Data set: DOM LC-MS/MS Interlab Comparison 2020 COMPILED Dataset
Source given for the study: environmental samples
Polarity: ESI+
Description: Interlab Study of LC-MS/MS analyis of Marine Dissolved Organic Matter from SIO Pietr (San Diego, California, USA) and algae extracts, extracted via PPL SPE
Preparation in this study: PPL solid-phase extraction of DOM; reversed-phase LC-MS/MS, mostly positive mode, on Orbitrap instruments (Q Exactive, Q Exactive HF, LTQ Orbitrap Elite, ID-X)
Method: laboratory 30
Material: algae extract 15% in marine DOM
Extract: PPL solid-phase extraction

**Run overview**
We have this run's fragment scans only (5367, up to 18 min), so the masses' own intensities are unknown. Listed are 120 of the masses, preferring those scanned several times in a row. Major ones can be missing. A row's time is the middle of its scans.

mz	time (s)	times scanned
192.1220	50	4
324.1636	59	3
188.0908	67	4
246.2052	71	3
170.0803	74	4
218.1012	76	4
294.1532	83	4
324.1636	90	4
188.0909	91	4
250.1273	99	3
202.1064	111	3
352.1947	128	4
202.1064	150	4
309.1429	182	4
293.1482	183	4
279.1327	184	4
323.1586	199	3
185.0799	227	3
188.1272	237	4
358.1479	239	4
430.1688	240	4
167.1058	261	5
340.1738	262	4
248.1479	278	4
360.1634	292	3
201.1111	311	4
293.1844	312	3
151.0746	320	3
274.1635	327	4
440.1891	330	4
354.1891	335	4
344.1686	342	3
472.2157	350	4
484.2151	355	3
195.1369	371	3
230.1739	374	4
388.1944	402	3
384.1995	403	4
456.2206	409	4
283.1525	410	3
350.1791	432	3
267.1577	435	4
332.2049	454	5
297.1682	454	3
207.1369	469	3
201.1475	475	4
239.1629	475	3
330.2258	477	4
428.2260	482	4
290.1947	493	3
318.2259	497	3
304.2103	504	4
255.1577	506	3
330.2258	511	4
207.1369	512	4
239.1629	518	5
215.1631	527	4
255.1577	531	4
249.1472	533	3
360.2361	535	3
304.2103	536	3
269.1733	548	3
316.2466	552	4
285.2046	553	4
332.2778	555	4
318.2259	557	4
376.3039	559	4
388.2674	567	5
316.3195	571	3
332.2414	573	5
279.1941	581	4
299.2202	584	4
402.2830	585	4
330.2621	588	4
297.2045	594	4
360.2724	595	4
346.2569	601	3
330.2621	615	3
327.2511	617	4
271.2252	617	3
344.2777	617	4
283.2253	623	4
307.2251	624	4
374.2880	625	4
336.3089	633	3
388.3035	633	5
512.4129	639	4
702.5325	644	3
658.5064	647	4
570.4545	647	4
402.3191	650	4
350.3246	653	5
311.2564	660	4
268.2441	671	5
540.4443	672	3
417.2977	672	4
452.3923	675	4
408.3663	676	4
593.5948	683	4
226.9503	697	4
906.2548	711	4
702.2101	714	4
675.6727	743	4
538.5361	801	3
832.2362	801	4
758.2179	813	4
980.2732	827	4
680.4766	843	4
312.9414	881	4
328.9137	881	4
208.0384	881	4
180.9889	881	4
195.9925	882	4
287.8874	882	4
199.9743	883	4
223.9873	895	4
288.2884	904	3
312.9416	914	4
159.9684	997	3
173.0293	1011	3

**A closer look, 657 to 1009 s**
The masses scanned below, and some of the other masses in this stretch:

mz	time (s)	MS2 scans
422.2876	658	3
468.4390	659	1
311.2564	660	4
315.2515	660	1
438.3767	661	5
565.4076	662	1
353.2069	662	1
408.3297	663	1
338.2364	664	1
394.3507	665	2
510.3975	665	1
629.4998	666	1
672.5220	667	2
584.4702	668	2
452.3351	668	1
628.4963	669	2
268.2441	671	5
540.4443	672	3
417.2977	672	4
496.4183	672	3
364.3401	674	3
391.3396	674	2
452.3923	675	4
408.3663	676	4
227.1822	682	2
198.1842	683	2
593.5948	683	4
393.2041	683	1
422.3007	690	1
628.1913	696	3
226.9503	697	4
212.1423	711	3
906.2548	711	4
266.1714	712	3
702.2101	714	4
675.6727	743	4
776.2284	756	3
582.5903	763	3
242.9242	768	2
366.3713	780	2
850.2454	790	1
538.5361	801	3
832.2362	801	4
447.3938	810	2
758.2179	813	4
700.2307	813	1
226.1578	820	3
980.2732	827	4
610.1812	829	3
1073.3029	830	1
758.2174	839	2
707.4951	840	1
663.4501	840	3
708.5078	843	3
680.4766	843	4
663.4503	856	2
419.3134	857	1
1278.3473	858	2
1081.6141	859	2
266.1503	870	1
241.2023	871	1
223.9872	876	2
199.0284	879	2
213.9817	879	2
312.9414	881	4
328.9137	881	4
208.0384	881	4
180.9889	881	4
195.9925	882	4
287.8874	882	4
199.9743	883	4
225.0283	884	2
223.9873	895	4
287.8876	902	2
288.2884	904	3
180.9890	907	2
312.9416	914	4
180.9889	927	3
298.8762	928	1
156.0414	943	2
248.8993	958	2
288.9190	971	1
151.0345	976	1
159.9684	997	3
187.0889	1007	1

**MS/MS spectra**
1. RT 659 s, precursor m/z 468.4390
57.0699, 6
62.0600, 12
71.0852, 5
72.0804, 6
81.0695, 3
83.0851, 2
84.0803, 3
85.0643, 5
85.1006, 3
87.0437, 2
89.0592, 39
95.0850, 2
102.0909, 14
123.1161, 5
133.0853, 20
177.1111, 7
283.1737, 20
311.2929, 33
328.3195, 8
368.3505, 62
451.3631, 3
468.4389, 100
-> Tentatively CCCCCCCCCCCCCCCCCC(=O)OCCN1C(C)(C)CC(O)CC1(C)C or a related isomer (C29H57NO3, [M+H]+). (p = 0.51).
Candidates for C29H57NO3 [M+H]+, with the chance of each: CCCCCCCCCCCCCCCCCC(=O)OCCN1C(C)(C)CC(O)CC1(C)C, p=0.39; other, p=0.61
Annotated peaks: 468.4389 precursor; 368.3505 C23H46NO2+; 328.3195 C20H42NO2+; 311.2929 C20H39O2+; 123.1161 C9H15+; 102.0909 C5H12NO+; 85.1006 C6H13+; 85.0643 C5H9O+; 84.0803 C5H10N+; 81.0695 C6H9+; 72.0804 C4H10N+; 71.0852 C5H11+; 62.0600 C2H8NO+; 57.0699 C4H9+

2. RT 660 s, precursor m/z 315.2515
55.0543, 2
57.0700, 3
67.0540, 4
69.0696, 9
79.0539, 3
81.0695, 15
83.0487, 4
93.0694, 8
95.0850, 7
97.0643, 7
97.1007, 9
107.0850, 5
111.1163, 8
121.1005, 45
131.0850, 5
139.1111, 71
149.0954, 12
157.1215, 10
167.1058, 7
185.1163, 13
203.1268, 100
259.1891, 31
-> [M+H]+ of Dibutyl sebacate (C18H34O4); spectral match. C(=O)(CCCCCCCCC(=O)OCCCC)OCCCC.
Annotated peaks: 259.1891 C14H27O4+ (*OC(=O)CCCCCCCCC(=O)OCCCC); 203.1268 C10H19O4+; 185.1163 C10H17O3+; 167.1058 C10H15O2+; 157.1215 C9H17O2+ (*CCCCC(=O)OCCCC); 149.0954 C10H13O+; 139.1111 C9H15O+; 131.0850 C10H11+; 121.1005 C9H13+; 111.1163 C8H15+; 107.0850 C8H11+; 97.1007 C7H13+; 97.0643 C6H9O+; 95.0850 C7H11+; 93.0694 C7H9+; 83.0487 C5H7O+; 81.0695 C6H9+; 79.0539 C6H7+; 69.0696 C5H9+; 67.0540 C5H7+; 57.0700 C4H9+ (*CCCC); 55.0543 C4H7+

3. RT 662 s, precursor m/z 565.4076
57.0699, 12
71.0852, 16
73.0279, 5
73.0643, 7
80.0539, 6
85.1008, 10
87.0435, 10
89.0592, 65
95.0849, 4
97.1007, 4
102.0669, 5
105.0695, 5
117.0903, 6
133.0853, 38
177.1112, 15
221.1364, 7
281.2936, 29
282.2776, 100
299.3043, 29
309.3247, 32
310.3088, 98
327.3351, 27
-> Small ions: 133.0853 C6H13O3+, 117.0903 C6H13O2+, 105.0695 C8H9+, 89.0592 C4H9O2+, 87.0435 C4H7O2+, 85.1008 C6H13+, 73.0643 C4H9O+, 71.0852 C5H11+, 57.0699 C4H9+. Commonly read as 133.0853 (polyethylene glycol unit), 89.0592 (polyethylene glycol unit), though other structures fit. No confident formula. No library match.

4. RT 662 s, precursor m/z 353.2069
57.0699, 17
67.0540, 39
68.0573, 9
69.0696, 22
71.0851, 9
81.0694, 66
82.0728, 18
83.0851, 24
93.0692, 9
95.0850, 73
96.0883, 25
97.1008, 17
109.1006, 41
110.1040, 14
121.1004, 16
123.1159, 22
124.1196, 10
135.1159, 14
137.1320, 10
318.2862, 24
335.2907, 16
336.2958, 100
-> Elutes with scan 2, and together they fit one molecule, C18H34O4, as [M+H]+ there and [M+K]+ here. So this ion is probably C18H34KO4+.
Annotated peaks: 137.1320 C10H17+; 135.1159 C10H15+; 123.1159 C9H15+; 121.1004 C9H13+; 109.1006 C8H13+; 97.1008 C7H13+; 95.0850 C7H11+; 93.0692 C7H9+; 83.0851 C6H11+; 81.0694 C6H9+; 71.0851 C5H11+; 69.0696 C5H9+; 67.0540 C5H7+; 57.0699 C4H9+

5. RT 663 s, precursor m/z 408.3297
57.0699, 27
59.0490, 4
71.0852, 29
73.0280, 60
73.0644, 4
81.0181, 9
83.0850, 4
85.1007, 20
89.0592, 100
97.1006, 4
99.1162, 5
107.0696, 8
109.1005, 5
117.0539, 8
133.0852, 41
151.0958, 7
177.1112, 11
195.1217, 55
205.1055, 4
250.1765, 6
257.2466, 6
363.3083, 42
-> Tentatively 2-[2-[2-(2-dodecoxyethoxy)ethoxy]ethoxy]ethyl formate, CCCCCCCCCCCCOCCOCCOCCOCCOC=O or a related isomer (C21H42O6, [M+NH4]+). (p = 0.69).
Annotated peaks: 363.3083 C20H43O5+ (loss of CH3NO); 257.2466 C16H33O2+; 195.1217 C8H19O5+; 151.0958 C6H15O4+; 117.0539 C5H9O3+; 109.1005 C8H13+; 107.0696 C4H11O3+; 99.1162 C7H15+; 85.1007 C6H13+; 83.0850 C6H11+; 73.0644 C4H9O+; 73.0280 C3H5O2+; 71.0852 C5H11+; 59.0490 C3H7O+; 57.0699 C4H9+

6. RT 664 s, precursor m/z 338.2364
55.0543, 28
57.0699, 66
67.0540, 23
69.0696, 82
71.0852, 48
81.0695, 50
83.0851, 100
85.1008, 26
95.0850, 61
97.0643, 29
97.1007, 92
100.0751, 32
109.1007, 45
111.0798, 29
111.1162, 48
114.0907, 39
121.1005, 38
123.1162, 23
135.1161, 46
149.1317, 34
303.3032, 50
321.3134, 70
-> Small ions: 149.1317 C11H17+, 135.1161 C10H15+, 123.1162 C9H15+, 121.1005 C9H13+, 114.0907 C6H12NO+, 111.1162 C8H15+, 111.0798 C7H11O+, 109.1007 C8H13+, 100.0751 C5H10NO+, 97.1007 C7H13+, 97.0643 C6H9O+, 95.0850 C7H11+, 85.1008 C6H13+, 83.0851 C6H11+, 81.0695 C6H9+, 71.0852 C5H11+, 69.0696 C5H9+, 67.0540 C5H7+, 57.0699 C4H9+, 55.0543 C4H7+. No confident formula. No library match.

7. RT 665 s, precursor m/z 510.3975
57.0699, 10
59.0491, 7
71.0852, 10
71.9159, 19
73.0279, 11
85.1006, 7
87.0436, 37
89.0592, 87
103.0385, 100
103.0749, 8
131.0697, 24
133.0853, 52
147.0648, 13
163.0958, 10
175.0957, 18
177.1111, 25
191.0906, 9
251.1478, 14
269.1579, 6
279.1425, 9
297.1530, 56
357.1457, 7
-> Ion C26H56NO8+, likely [M+NH4]+ of C26H52O8; structure open. A better scan would help confirm this. (p = 0.89).
Candidates for C26H52O8 [M+NH4]+, with the chance of each: CCCCCCCCCCCCCCOCCOCCOCCOCCOCCOCC(=O)O, p=0.10; other, p=0.90
Annotated peaks: 297.1530 C12H25O8+; 279.1425 C12H23O7+; 269.1579 C11H25O7+; 251.1478 C11H23O6+; 191.0906 C8H15O5+; 177.1111 C8H17O4+; 175.0957 C8H15O4+; 163.0958 C7H15O4+; 147.0648 C6H11O4+; 133.0853 C6H13O3+; 131.0697 C6H11O3+; 103.0749 C5H11O2+; 103.0385 C4H7O3+; 89.0592 C4H9O2+; 87.0436 C4H7O2+; 85.1006 C6H13+; 73.0279 C3H5O2+; 71.0852 C5H11+; 59.0491 C3H7O+; 57.0699 C4H9+

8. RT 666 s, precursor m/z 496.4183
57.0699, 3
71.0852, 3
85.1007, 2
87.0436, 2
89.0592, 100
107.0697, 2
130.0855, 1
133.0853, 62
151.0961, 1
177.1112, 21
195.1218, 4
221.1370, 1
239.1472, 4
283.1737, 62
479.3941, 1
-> Ion C26H58NO7+, likely [M+NH4]+ of C26H54O7; structure open. (p = 0.92).
Annotated peaks: 283.1737 C12H27O7+

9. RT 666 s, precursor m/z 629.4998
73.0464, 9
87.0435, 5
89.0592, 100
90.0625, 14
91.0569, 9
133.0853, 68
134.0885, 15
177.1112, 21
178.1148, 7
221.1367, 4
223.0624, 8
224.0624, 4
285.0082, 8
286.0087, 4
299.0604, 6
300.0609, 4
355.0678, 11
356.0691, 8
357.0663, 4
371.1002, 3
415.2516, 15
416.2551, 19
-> Ion C32H70NO10+, likely [M+NH4]+ of C32H66O10; structure open. What was isolated is the M+1 isotope of that ion. (p = 0.84)

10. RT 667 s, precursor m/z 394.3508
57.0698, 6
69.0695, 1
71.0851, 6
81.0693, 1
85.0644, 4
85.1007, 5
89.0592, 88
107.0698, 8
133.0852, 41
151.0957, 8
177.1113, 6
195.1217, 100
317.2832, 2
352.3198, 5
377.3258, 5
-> Ion C21H48NO5+, likely [M+NH4]+ of C21H44O5; structure open. (p = 0.98).
Candidates for C21H44O5 [M+NH4]+, with the chance of each: 2-[2-[2-(2-tridecoxyethoxy)ethoxy]ethoxy]ethanol, CCCCCCCCCCCCCOCCOCCOCCOCCO, p=0.13; 2-[2-[2-(2-tridecan-7-yloxyethoxy)ethoxy]ethoxy]ethanol, CCCCCCC(CCCCCC)OCCOCCOCCOCCO, p=0.06; CCCCCCCCCCCC(C)OCCOCCOCCOCCO (in silico), p=0.04; other, p=0.77
Annotated peaks: 195.1217 C8H19O5+; 151.0957 C6H15O4+; 107.0698 C4H11O3+; 85.1007 C6H13+; 85.0644 C5H9O+; 71.0851 C5H11+; 57.0698 C4H9+

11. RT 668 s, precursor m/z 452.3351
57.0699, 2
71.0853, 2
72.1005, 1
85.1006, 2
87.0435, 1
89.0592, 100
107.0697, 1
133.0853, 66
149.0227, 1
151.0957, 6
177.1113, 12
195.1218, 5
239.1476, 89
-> Best ion formula, uncertain: C26H46NO5+. Another ion of the same compound would help confirm this. (p = 0.68).
Annotated peaks: 195.1218 C8H19O5+; 151.0957 C6H15O4+

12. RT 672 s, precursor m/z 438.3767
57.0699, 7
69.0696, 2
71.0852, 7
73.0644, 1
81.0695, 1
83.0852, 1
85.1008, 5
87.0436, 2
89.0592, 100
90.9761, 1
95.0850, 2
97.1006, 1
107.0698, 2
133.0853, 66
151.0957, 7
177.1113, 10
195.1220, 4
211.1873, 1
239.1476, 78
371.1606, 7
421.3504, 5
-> Ion C23H52NO6+, likely [M+NH4]+ of C23H48O6; structure open. (p = 0.95). Likely class: Organooxygen compounds.
Candidates for C23H48O6 [M+NH4]+, with the chance of each: 2-[2-[2-[2-(2-tridecoxyethoxy)ethoxy]ethoxy]ethoxy]ethanol, CCCCCCCCCCCCCOCCOCCOCCOCCOCCO, p=0.22; CCCCCCCCCCCC(C)OCCOCCOCCOCCOCCO (in silico), p=0.05; other, p=0.73
Annotated peaks: 421.3504 C23H49O6+ (loss of NH3); 239.1476 C10H23O6+; 195.1220 C8H19O5+; 151.0957 C6H15O4+; 85.1008 C6H13+; 71.0852 C5H11+; 57.0699 C4H9+

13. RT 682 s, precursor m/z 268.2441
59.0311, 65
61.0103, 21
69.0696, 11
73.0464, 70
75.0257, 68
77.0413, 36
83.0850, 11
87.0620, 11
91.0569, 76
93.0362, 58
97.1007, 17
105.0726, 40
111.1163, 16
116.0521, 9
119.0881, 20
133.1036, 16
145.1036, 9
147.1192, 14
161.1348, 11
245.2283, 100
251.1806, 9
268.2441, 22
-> No confident formula. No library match.

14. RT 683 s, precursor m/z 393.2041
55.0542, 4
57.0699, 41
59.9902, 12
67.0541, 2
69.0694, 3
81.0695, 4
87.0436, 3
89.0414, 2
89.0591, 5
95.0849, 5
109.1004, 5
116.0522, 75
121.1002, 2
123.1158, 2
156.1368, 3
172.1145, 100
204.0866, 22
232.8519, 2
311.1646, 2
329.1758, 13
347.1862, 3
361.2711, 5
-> Ion C18H37N2OS3+, likely [M+H]+ of C18H36N2OS3; structure open. (p = 0.87).
Candidates for C18H36N2OS3 [M+H]+, with the chance of each: CCCCN(CCCC)C(=O)SSC(=S)N(CCCC)CCCC (in silico), p=0.16; CCCCN(CCCC)C(=S)S(=O)C(=S)N(CCCC)CCCC (in silico), p=0.03; other, p=0.81
Annotated peaks: 204.0866 C9H18NS2+; 172.1145 C9H18NS+; 116.0522 C5H10NS+; 109.1004 C8H13+; 95.0849 C7H11+; 81.0695 C6H9+; 59.9902 CH2NS+; 57.0699 C4H9+; 55.0542 C4H7+

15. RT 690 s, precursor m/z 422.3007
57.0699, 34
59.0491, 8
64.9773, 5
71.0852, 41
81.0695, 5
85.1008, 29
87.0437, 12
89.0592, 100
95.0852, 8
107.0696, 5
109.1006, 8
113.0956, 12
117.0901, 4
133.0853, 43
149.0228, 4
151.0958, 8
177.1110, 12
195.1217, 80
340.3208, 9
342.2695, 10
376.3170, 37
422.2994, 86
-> Small ions: 151.0958 C6H15O4+, 133.0853 C6H13O3+, 113.0956 C7H13O+, 109.1006 C8H13+, 107.0696 C4H11O3+, 95.0852 C7H11+, 89.0592 C4H9O2+, 87.0437 C4H7O2+, 85.1008 C6H13+, 81.0695 C6H9+, 71.0852 C5H11+, 59.0491 C3H7O+, 57.0699 C4H9+. Commonly read as 133.0853 (polyethylene glycol unit), 89.0592 (polyethylene glycol unit), though other structures fit. Ranked ion formulas (unconfirmed): C21H45NO5P+ 0.20. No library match.

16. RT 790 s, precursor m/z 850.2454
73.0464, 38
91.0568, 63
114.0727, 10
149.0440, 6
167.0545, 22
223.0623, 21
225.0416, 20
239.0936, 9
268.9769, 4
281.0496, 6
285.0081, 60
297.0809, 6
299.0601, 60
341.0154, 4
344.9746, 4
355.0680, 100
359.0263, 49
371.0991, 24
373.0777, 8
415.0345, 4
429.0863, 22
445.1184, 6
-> Likely siloxane background ion. (p = 0.95)

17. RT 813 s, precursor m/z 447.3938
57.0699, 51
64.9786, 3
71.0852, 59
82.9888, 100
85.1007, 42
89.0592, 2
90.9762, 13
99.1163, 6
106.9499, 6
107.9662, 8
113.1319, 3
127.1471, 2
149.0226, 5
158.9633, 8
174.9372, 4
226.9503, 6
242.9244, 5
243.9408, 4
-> Ion C26H56O3P+, likely [M+H]+ of C26H55O3P; structure open. (p = 0.86).
Annotated peaks: 99.1163 C7H15+; 85.1007 C6H13+; 82.9888 H4O3P+; 71.0852 C5H11+; 57.0699 C4H9+

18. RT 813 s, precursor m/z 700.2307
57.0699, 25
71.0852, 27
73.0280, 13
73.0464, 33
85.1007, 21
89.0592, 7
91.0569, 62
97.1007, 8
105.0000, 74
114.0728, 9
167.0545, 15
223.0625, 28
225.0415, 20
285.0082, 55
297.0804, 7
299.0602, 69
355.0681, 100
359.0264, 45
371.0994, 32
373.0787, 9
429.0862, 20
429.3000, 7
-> Likely siloxane background ion. (p = 0.95)

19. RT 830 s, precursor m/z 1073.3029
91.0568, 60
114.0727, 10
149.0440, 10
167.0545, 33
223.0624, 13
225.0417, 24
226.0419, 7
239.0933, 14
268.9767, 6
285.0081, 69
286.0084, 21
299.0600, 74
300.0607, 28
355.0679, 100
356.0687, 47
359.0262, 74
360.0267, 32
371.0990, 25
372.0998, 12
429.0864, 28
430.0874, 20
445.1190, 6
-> Likely siloxane background ion. (p = 0.95)

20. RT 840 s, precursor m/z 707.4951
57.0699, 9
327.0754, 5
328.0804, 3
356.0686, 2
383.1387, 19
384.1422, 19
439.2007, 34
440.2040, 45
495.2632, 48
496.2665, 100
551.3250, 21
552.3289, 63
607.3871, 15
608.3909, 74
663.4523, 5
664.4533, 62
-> Small ions: 57.0699 C4H9+. Ranked ion formulas (unconfirmed): C43H67N2O6+ 0.23. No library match.

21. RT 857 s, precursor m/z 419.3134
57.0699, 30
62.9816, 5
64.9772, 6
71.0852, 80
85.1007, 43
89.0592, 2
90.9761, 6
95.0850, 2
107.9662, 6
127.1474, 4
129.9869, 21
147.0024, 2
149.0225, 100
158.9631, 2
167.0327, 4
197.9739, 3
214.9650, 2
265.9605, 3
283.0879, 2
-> Ion C26H43O4+, likely [M+H]+ of C26H42O4; structure open. (p = 0.96).
Annotated peaks: 167.0327 C8H7O4+; 149.0225 C8H5O3+; 85.1007 C6H13+; 71.0852 C5H11+; 57.0699 C4H9+

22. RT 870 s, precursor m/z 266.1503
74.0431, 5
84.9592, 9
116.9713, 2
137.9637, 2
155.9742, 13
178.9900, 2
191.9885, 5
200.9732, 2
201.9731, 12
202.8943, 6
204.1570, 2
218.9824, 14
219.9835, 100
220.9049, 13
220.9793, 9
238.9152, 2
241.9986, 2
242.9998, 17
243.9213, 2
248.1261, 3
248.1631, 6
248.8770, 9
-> Best ion formula, uncertain: C13H25KNO2+. Another ion of the same compound would help confirm this. Much of the strong signal is not assigned to this ion.

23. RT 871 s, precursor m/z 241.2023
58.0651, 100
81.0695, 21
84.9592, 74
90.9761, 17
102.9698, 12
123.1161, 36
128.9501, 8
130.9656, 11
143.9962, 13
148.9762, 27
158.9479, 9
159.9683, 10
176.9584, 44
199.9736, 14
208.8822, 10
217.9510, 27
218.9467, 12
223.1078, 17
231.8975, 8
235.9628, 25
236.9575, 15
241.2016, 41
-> Small ions: 58.0651 C3H8N+. No confident formula. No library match.

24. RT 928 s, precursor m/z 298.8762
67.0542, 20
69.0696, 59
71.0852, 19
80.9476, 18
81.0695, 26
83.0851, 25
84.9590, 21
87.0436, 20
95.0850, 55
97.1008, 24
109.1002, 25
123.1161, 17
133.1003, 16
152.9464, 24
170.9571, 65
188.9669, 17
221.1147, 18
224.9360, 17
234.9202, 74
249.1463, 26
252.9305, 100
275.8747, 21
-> Small ions: 97.1008 C7H13+, 95.0850 C7H11+, 87.0436 C4H7O2+, 83.0851 C6H11+, 81.0695 C6H9+, 71.0852 C5H11+, 69.0696 C5H9+, 67.0542 C5H7+. No confident formula. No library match.

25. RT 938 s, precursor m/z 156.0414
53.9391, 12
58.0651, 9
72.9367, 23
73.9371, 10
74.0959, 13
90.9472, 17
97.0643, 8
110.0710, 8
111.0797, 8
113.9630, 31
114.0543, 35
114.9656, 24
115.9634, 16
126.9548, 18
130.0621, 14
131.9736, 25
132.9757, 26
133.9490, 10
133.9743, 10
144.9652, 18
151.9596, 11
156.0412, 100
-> Losses from the precursor: H3PO4 to 58.0651. Small ions: 58.0651 C3H8N+. No confident formula. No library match.

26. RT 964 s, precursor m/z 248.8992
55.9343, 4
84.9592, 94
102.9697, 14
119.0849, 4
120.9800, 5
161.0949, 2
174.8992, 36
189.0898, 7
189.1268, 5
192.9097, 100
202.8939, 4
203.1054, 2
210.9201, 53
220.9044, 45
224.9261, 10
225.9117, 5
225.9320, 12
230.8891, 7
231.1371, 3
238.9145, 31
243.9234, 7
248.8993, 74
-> Likely inorganic or metal-containing ion. (p = 0.80)

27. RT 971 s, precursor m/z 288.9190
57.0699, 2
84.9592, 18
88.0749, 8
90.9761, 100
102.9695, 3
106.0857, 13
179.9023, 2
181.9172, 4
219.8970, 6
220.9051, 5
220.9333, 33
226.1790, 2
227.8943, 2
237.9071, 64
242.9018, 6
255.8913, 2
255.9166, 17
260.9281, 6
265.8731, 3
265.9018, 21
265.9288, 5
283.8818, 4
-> Likely inorganic or metal-containing ion. (p = 0.80)

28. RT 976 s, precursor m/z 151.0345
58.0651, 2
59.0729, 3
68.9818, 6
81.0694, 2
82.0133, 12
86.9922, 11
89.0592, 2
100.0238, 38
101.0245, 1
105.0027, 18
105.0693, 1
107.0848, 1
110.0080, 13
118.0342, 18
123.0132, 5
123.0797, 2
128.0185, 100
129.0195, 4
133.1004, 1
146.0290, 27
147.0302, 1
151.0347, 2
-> Likely magnesium adduct ion: MgC5H7N2O2+. (p = 0.79)

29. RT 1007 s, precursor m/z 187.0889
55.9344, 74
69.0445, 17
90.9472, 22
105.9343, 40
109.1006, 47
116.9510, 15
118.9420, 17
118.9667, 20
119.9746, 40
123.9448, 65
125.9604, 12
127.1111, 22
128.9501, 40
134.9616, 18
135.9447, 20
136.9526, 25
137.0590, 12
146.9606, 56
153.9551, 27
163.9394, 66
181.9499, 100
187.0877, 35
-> Small ions: 127.1111 C8H15O+, 109.1006 C8H13+, 69.0445 C3H5N2+. No confident formula. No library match.

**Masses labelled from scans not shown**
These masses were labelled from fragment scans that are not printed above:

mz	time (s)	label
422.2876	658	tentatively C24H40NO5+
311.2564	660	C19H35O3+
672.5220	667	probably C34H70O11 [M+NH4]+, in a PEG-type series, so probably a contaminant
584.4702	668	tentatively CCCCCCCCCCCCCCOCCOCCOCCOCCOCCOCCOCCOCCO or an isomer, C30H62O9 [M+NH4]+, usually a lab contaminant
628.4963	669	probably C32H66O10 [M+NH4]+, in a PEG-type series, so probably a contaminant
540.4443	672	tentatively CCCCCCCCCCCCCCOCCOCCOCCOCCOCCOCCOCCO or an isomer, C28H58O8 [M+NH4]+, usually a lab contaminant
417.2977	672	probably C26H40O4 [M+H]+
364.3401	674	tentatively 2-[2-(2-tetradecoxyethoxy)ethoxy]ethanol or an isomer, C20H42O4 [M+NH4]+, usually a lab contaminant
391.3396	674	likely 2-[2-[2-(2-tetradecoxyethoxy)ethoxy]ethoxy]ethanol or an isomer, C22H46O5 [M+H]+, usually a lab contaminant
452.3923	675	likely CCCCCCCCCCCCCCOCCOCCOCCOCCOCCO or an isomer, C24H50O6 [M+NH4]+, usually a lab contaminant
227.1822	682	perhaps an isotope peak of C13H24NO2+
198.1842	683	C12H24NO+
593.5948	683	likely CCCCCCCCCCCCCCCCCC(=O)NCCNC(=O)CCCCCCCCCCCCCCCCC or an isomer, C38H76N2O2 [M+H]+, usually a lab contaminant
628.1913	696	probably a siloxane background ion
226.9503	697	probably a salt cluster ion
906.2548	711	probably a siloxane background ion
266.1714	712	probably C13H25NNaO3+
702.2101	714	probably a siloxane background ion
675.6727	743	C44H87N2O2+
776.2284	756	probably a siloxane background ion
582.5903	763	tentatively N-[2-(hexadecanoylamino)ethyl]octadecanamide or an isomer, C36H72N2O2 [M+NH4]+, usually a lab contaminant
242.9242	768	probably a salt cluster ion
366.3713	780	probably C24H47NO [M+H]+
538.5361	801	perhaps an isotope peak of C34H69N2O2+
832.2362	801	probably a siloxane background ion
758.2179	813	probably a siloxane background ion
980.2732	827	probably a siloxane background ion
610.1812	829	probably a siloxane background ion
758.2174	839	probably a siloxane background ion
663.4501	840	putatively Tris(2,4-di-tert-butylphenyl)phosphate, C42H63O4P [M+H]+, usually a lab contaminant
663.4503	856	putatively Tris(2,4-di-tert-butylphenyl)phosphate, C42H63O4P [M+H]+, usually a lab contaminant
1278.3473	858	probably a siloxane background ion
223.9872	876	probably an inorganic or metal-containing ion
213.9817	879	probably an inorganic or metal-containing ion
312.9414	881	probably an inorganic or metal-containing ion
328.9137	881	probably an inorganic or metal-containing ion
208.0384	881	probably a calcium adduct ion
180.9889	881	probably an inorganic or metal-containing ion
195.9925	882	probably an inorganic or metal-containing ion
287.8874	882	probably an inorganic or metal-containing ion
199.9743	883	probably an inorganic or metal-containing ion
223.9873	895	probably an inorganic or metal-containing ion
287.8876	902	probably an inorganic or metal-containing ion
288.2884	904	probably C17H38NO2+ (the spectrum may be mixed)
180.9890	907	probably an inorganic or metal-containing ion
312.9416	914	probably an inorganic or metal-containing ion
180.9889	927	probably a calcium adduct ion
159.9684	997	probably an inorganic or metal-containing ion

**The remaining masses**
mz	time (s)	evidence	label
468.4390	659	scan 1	tentatively CCCCCCCCCCCCCCCCCC(=O)OCCN1C(C)(C)CC(O)CC1(C)C or an isomer, C29H57NO3 [M+H]+, usually a lab contaminant
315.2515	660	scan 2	putatively Dibutyl sebacate, C18H34O4 [M+H]+, usually a lab contaminant
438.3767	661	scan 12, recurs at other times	probably C23H48O6 [M+NH4]+ (perhaps background, or a peak's tail)
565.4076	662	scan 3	unknown
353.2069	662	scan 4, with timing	probably [M+K]+ of the molecule that gives 315.2515 (putatively Dibutyl sebacate), usually a lab contaminant
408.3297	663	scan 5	tentatively 2-[2-[2-(2-dodecoxyethoxy)ethoxy]ethoxy]ethyl formate or an isomer, C21H42O6 [M+NH4]+, usually a lab contaminant
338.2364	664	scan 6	unknown
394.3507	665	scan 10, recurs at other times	probably C21H44O5 [M+NH4]+ (perhaps background, or a peak's tail)
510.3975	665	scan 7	probably C26H52O8 [M+NH4]+
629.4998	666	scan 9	perhaps an isotope peak of C32H70NO10+
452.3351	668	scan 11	tentatively C26H46NO5+
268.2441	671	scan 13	unknown
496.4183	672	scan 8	probably C26H54O7 [M+NH4]+, in a PEG-type series, so probably a contaminant
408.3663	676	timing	probably [M+NH4]+ of the molecule that gives 391.3396 (C22H46O5), usually a lab contaminant
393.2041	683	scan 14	probably C18H36N2OS3 [M+H]+
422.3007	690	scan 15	unknown
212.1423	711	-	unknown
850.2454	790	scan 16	probably a siloxane background ion
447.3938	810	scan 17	probably C26H55O3P [M+H]+
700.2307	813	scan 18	probably a siloxane background ion
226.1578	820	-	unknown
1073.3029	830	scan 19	probably a siloxane background ion
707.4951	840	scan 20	unknown
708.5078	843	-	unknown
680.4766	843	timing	probably [M+NH4]+ of the molecule that gives 663.4501 (putatively Tris(2,4-di-tert-butylphenyl)phosphate), usually a lab contaminant
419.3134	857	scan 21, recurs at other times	probably C26H42O4 [M+H]+ (perhaps background, or a peak's tail)
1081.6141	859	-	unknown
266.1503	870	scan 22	tentatively C13H25KNO2+ (the spectrum may be mixed)
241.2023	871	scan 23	unknown
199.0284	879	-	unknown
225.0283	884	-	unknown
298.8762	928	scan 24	unknown
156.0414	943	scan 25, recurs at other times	unknown (perhaps background, or a peak's tail)
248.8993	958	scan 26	probably an inorganic or metal-containing ion
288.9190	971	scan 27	probably an inorganic or metal-containing ion
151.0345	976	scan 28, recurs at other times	probably a magnesium adduct ion (perhaps background, or a peak's tail)
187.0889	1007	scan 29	unknown

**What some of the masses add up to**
- At 660 s, 2 masses probably come from one molecule, putatively Dibutyl sebacate (C18H34O4), usually a lab contaminant: 315.2515 [M+H]+ and 353.2069 [M+K]+.
- At 674 s, 2 masses probably come from one molecule, likely 2-[2-[2-(2-tetradecoxyethoxy)ethoxy]ethoxy]ethanol or an isomer (C22H46O5), usually a lab contaminant: 391.3396 [M+H]+ and 408.3663 [M+NH4]+.
- At 840 s, 2 masses probably come from one molecule, putatively Tris(2,4-di-tert-butylphenyl)phosphate (C42H63O4P), usually a lab contaminant: 663.4501 [M+H]+ and 680.4766 [M+NH4]+.